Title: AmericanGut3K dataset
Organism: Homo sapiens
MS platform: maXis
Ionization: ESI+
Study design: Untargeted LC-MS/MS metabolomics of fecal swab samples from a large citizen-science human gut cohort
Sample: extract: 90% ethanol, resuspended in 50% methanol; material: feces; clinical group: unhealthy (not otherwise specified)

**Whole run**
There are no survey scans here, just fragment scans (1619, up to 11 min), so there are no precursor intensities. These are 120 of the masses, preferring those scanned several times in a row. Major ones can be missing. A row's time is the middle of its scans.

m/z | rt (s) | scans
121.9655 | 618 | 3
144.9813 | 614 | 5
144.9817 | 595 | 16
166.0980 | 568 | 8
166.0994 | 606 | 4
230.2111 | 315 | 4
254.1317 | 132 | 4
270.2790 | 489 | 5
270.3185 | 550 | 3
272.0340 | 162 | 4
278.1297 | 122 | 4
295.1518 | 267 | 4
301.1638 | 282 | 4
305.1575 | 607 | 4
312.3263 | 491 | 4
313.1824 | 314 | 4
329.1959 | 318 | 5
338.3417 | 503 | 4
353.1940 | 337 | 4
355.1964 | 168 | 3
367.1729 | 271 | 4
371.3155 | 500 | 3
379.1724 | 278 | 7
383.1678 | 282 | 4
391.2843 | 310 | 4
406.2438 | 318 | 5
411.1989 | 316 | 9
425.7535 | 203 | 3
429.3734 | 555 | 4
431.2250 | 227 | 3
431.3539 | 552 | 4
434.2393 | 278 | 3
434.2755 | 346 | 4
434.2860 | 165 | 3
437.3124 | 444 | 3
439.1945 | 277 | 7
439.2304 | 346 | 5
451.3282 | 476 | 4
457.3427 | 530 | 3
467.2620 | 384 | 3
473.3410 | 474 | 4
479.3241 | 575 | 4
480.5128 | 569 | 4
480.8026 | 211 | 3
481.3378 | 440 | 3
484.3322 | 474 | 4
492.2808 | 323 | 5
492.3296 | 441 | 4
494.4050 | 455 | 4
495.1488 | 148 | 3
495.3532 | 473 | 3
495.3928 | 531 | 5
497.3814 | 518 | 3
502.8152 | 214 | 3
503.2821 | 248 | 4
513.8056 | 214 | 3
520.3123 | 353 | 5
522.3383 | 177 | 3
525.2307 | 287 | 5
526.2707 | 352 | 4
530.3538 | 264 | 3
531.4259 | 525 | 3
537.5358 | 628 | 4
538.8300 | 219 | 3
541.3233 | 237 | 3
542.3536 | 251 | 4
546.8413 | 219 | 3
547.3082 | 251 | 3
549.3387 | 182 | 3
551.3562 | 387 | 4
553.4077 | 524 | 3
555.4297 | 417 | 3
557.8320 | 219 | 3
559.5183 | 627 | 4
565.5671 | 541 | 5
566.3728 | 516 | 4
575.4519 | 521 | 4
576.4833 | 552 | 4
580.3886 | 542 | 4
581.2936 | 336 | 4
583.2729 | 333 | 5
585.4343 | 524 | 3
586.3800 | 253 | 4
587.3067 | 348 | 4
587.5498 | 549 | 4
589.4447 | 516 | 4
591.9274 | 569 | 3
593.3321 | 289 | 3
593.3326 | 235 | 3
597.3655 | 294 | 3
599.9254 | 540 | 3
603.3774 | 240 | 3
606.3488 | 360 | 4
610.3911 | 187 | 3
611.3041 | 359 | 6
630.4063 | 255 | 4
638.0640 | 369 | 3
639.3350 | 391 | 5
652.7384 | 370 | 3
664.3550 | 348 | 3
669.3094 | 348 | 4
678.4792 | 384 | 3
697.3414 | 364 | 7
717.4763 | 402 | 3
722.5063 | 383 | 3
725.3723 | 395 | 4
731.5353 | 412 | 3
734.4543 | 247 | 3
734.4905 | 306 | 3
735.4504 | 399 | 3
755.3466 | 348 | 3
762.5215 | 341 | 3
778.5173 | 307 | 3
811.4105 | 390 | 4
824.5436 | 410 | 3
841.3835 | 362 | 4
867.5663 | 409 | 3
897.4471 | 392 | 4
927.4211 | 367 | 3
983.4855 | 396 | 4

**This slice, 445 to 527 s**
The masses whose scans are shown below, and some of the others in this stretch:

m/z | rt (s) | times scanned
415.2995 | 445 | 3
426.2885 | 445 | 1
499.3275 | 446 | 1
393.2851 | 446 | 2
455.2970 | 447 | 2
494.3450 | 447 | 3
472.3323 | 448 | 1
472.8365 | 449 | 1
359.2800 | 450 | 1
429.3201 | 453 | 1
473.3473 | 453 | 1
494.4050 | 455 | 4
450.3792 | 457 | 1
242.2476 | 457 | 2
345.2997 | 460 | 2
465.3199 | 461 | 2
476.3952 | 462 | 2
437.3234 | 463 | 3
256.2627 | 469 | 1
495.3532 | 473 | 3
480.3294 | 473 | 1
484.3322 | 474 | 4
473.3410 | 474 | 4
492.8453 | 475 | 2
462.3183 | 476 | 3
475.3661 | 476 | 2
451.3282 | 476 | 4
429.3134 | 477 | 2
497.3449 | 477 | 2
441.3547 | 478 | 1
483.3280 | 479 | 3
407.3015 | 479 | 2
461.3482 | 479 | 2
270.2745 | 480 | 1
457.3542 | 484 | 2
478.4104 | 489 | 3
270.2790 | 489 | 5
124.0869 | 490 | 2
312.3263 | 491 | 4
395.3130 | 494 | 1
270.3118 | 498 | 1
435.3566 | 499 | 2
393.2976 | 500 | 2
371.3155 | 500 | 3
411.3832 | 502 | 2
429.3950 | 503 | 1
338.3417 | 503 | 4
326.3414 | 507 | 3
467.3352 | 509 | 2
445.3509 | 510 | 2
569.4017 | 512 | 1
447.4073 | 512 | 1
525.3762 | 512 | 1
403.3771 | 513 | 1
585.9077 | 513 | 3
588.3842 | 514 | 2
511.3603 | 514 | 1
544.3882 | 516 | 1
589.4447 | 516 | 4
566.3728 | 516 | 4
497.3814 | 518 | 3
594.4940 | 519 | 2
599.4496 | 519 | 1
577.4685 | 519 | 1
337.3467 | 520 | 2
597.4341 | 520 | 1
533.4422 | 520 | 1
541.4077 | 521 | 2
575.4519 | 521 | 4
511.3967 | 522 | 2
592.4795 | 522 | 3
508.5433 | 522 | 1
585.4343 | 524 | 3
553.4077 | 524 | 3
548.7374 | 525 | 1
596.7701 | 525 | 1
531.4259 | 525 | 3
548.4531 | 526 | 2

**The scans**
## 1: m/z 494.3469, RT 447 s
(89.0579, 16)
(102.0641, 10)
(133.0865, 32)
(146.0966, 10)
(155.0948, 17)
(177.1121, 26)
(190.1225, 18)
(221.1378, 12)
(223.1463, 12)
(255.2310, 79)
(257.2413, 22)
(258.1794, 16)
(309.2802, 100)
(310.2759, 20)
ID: Ion formula probably C28H48NO6+. A better scan would help confirm this.

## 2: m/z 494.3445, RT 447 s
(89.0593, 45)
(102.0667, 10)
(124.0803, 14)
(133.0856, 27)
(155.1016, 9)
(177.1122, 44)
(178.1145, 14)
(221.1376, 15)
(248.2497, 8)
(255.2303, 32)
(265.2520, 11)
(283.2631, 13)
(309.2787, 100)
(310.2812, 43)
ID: Ion formula probably C28H48NO6+. A better scan would help confirm this.

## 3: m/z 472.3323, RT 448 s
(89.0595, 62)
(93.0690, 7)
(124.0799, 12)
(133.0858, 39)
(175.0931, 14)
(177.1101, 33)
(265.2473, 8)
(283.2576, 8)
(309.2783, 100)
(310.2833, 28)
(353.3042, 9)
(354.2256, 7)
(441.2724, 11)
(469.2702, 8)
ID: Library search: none. No formula scored well. Fragments with one fitting formula: 93.0690 C7H9+, 89.0595 C4H9O2+.

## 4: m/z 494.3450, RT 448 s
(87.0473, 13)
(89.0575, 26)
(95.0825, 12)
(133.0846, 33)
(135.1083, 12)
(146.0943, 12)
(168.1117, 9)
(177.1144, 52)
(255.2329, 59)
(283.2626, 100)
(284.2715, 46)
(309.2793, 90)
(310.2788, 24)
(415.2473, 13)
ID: Ion formula probably C28H48NO6+. A better scan would help confirm this.

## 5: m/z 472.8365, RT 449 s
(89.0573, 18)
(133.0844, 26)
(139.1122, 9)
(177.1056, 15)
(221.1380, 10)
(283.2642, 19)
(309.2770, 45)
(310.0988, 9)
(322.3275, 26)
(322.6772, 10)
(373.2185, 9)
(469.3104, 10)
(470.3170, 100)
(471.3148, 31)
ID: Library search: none. No formula scored well. Fragments with one fitting formula: 139.1122 C9H15O+.

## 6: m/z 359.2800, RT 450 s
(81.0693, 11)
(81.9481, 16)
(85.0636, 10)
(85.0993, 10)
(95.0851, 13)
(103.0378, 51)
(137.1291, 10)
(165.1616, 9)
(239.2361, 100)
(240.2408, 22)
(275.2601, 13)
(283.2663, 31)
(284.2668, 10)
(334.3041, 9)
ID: Assigned product ions: 239.2361 C16H31O+, 103.0378 C4H7O3+, 95.0851 C7H11+. Ion formula probably C20H39O5+.

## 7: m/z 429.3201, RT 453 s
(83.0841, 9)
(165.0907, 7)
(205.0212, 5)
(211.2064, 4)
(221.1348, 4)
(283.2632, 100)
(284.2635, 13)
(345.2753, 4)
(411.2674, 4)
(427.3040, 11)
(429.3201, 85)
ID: Ion formula probably C24H45O6+. A better scan would help confirm this.

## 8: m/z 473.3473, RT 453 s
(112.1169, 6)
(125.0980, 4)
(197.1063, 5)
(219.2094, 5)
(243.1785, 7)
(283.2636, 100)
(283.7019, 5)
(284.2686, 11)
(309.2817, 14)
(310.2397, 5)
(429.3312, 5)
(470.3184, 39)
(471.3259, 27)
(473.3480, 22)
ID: Ion formula probably C26H49O7+. A better scan would help confirm this.
Candidates for C26H48O7 [M+H]+, with the chance of each:
  0.06 6-[2-(2-hexadecanoyloxyethoxy)ethoxy]-6-oxohexanoic acid, CCCCCCCCCCCCCCCC(=O)OCCOCCOC(=O)CCCCC(=O)O (in silico)
  0.04 bkos#36, CC1OC(OCCCCCCCCCCCCCCCCCC(=O)CC(=O)O)C(O)CC1O
  0.90 none of these

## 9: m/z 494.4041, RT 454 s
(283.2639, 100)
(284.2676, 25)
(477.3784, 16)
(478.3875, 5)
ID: The ion is C26H56NO7+. Some main peaks are unassigned, so the spectrum may be mixed.

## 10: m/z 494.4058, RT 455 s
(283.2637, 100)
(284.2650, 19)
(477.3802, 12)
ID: The ion is C26H56NO7+. Some main peaks are unassigned, so the spectrum may be mixed.

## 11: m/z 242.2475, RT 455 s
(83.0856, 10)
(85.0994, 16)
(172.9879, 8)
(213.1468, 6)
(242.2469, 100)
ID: The ion is C15H32NO+. A better scan would help confirm this.

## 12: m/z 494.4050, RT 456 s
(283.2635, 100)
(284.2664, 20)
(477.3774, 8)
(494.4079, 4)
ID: The ion is C26H56NO7+. Some main peaks are unassigned, so the spectrum may be mixed.

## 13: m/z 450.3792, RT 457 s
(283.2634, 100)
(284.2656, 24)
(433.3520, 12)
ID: The ion is C24H52NO6+. Some main peaks are unassigned, so the spectrum may be mixed.

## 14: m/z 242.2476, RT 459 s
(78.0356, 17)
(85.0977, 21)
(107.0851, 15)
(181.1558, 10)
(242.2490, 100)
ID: The ion is C15H32NO+. A better scan would help confirm this.

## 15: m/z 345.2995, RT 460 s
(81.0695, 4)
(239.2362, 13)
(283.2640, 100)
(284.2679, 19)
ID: Assigned ions: 283.2640 C18H35O2+, 239.2362 C16H31O+, 81.0695 C6H9+. [M+H]+ of C20H40O4; probably 2-(2-hydroxyethoxy)ethyl hexadecanoate, CCCCCCCCCCCCCCCC(=O)OCCOCCO or a near isomer. Class: Fatty Acyls.

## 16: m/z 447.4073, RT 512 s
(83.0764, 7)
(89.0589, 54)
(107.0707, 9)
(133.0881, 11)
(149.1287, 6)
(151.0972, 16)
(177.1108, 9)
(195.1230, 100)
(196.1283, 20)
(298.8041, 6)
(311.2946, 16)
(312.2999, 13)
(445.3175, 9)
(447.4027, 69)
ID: Ion formula probably C26H55O5+. A better scan would help confirm this.
Candidates for C26H54O5 [M+H]+, with the chance of each:
  0.24 2-[2-[2-(2-octadecoxyethoxy)ethoxy]ethoxy]ethanol, CCCCCCCCCCCCCCCCCCOCCOCCOCCOCCO
  0.03 1-[2-[2-[2-(2-octoxyethoxy)ethoxy]ethoxy]ethoxy]decane, CCCCCCCCCCOCCOCCOCCOCCOCCCCCCCC
  0.73 none of these

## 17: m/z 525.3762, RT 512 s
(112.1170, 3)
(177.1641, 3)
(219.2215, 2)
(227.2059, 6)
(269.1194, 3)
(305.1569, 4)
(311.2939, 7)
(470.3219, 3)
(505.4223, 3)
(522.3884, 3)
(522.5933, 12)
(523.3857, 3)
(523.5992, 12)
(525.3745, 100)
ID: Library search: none. No formula scored well.

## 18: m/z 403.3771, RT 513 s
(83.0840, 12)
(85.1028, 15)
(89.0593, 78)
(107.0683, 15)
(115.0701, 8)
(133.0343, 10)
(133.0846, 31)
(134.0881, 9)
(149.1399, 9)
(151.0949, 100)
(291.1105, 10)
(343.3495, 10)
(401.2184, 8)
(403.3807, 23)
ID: The ion is C24H51O4+. A better scan would help confirm this. Some main peaks are unassigned, so the spectrum may be mixed.

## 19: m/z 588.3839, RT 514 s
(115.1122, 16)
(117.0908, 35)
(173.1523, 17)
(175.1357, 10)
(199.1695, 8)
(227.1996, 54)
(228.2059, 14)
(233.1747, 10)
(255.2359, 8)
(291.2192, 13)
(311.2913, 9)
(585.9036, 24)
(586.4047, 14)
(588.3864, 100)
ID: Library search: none. No formula scored well. Fragments with one fitting formula: 115.1122 C7H15O+.

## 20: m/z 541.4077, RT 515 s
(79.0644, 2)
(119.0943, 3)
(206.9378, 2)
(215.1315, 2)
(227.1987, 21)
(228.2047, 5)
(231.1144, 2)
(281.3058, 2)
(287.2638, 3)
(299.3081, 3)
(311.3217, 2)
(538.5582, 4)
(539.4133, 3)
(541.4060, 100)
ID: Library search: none. No formula scored well.

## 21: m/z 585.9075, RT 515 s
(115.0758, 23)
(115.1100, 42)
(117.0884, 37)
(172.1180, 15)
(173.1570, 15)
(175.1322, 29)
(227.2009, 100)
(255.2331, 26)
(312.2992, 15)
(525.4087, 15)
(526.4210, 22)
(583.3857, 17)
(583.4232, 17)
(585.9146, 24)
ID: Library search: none. No formula scored well. Fragments with one fitting formula: 172.1180 C6H14N5O+, 115.0758 C6H11O2+.

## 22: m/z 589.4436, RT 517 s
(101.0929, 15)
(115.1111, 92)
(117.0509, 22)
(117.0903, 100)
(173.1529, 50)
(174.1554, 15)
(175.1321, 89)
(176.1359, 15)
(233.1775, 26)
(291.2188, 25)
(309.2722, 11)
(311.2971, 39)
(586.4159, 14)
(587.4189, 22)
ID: Ion formula probably C36H61O6+. A better scan would help confirm this.

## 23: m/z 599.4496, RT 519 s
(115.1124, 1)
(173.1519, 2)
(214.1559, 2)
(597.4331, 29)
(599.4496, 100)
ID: Ion formula probably C32H64NaO8+. This ion alone may not settle the call.

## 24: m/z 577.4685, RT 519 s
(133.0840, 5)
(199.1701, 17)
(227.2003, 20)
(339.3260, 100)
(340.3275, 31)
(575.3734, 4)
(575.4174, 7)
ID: Ion formula probably C32H65O8+. A better scan would help confirm this.
Candidates for C32H64O8 [M+H]+, with the chance of each:
  0.10 CCCCCCCCCCCCCCCCCC(=O)OCCCCOCCOCCOCCOCCOCCO
  0.03 CCCCCCCCC=CCCCCCCCCOCCOCCOCCOCCOCCOCCOCCO
  0.87 none of these

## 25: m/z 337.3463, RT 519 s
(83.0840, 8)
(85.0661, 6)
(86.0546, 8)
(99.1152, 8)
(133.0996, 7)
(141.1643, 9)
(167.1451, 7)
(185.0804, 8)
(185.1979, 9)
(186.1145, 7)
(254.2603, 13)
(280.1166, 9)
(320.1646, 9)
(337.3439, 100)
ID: Ion formula probably C23H45O+. A better scan would help confirm this.

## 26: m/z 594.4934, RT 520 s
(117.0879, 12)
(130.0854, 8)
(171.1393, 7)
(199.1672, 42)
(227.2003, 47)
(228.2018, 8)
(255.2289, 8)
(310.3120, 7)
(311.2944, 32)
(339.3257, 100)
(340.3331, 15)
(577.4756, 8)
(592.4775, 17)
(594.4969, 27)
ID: Ion formula probably C32H68NO8+. This ion alone may not settle the call. Some main peaks are unassigned, so the spectrum may be mixed.

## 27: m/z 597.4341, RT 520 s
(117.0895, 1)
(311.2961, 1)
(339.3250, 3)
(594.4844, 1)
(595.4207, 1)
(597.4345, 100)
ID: Ion formula probably C32H62NaO8+. This ion alone may not settle the call.

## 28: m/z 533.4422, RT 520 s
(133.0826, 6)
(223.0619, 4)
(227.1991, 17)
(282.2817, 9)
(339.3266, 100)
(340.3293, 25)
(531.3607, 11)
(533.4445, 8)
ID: C30H61O7+; most likely C30H60O7 as [M+H]+. No structure assigned. A better scan would help confirm this.
Candidates for C30H60O7 [M+H]+, with the chance of each:
  0.13 CCCCCCCCCCCCCCCCCCCC(=O)OCCOCCOCCOCCOCCO (in silico)
  0.87 none of these

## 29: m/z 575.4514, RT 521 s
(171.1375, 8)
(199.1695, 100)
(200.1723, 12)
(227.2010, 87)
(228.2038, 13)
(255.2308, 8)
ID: Fragment formulas: 255.2308 C16H31O2+, 227.2010 C14H27O2+, 199.1695 C12H23O2+, 171.1375 C10H19O2+. [M+H]+ of C32H62O8; probably CCCCCCCCCCCC(=O)OCCOCCOCCOCCOCCOC(=O)CCCCCCCCC or a near isomer. Class: Glycerolipids.

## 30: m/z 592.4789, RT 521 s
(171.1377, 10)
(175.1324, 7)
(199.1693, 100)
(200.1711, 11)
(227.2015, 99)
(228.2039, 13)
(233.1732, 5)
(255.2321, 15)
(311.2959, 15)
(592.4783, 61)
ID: Comes out with scan 29, and together they fit one molecule, C32H62O8, as [M+H]+ there and [M+NH4]+ here. The ion is then C32H66NO8+.

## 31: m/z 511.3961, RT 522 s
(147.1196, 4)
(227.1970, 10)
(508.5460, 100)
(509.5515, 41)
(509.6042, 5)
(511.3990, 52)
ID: Ion formula probably C28H56NaO6+. A better scan would help confirm this. Some main peaks are unassigned, so the spectrum may be mixed.

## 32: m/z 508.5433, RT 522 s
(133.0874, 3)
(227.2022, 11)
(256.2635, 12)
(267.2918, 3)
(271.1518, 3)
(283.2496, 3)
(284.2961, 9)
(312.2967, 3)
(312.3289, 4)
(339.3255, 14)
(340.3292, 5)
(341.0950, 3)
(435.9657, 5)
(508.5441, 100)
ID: Ion formula probably C34H70NO+. A better scan would help confirm this.

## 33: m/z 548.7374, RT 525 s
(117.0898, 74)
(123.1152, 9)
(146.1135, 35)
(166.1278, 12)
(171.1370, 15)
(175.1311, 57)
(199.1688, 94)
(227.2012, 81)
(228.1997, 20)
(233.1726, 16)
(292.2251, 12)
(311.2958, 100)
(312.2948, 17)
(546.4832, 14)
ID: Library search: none. No formula scored well.

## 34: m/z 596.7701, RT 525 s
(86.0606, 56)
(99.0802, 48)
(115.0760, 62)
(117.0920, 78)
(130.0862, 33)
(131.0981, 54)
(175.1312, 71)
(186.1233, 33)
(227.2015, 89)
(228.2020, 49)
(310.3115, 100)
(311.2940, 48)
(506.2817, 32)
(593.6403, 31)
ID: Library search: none. No formula scored well. Fragments with one fitting formula: 115.0760 C6H11O2+, 86.0606 C4H8NO+.

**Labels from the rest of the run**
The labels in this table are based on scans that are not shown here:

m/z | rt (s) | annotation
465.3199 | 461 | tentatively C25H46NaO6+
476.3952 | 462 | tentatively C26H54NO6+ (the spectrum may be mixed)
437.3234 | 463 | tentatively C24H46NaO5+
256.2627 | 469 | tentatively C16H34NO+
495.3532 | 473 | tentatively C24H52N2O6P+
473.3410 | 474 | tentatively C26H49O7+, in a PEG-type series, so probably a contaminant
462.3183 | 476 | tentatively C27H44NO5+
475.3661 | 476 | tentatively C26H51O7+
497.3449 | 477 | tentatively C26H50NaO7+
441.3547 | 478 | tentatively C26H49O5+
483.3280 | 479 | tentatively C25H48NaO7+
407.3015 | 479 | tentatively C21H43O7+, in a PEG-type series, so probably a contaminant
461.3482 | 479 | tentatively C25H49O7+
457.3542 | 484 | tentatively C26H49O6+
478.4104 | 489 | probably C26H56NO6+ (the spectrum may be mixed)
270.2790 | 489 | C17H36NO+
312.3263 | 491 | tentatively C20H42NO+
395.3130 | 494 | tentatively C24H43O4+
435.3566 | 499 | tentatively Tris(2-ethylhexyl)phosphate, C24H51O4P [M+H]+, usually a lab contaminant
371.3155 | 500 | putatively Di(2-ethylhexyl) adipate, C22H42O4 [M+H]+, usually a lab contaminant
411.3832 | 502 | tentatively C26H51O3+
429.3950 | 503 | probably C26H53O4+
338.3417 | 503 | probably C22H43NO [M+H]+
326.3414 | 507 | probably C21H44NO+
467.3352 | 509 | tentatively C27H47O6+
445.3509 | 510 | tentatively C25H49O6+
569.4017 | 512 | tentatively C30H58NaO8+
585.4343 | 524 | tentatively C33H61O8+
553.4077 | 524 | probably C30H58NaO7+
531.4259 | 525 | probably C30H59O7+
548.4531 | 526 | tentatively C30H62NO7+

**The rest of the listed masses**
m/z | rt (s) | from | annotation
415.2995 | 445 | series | likely an ethoxylated polymer, one of a series 44.026 Da apart in neutral mass
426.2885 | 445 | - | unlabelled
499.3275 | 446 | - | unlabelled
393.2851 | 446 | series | likely an ethoxylated polymer, one of a series 44.026 Da apart in neutral mass
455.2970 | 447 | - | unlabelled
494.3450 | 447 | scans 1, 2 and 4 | tentatively C28H48NO6+
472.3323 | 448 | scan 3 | unlabelled
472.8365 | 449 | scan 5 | unlabelled
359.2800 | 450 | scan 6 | tentatively C20H39O5+
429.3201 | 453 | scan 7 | tentatively C24H45O6+
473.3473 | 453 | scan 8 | tentatively C26H49O7+
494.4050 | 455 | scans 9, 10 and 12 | probably C26H56NO7+ (the spectrum may be mixed)
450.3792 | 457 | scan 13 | probably C24H52NO6+ (the spectrum may be mixed)
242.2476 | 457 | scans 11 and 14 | probably C15H32NO+
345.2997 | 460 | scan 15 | likely 2-(2-hydroxyethoxy)ethyl hexadecanoate or an isomer, C20H40O4 [M+H]+, usually a lab contaminant
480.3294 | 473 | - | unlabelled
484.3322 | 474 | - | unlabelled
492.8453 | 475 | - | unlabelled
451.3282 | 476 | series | likely an ethoxylated polymer, one of a series 44.026 Da apart in neutral mass
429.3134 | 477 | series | likely an ethoxylated polymer, one of a series 44.026 Da apart in neutral mass
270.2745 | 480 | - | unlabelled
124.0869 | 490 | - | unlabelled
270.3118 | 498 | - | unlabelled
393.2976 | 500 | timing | probably [M+Na]+ of the molecule that gives 371.3155 (putatively Di(2-ethylhexyl) adipate), usually a lab contaminant
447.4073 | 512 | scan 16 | tentatively C26H55O5+
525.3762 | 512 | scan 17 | unlabelled
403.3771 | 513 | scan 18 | probably C24H51O4+ (the spectrum may be mixed)
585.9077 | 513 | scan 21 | unlabelled
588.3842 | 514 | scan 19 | unlabelled
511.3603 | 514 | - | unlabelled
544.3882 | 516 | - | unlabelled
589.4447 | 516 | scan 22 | tentatively C36H61O6+
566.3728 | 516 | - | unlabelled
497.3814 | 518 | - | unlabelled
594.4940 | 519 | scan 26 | tentatively C32H68NO8+ (the spectrum may be mixed)
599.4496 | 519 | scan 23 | tentatively C32H64NaO8+
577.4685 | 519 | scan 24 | tentatively C32H65O8+
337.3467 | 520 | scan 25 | tentatively C23H45O+
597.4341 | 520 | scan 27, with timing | probably [M+Na]+ of the molecule that gives 575.4519 (C32H62O8), usually a lab contaminant
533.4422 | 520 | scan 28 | probably C30H60O7 [M+H]+
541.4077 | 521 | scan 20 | unlabelled
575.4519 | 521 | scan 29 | likely CCCCCCCCCCCC(=O)OCCOCCOCCOCCOCCOC(=O)CCCCCCCCC or an isomer, C32H62O8 [M+H]+, usually a lab contaminant
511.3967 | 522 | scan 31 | tentatively C28H56NaO6+ (the spectrum may be mixed)
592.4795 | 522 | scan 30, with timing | probably [M+NH4]+ of the molecule that gives 575.4519 (C32H62O8), usually a lab contaminant
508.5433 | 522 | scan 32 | tentatively C34H70NO+
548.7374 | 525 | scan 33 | unlabelled
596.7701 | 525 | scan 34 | unlabelled

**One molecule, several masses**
- At 500 s, 2 masses probably come from one molecule, putatively Di(2-ethylhexyl) adipate (C22H42O4), usually a lab contaminant: 371.3155 [M+H]+ and 393.2976 [M+Na]+.
- At 521 s, 3 masses probably come from one molecule, likely CCCCCCCCCCCC(=O)OCCOCCOCCOCCOCCOC(=O)CCCCCCCCC or an isomer (C32H62O8), usually a lab contaminant: 575.4519 [M+H]+, 597.4341 [M+Na]+ and 592.4795 [M+NH4]+.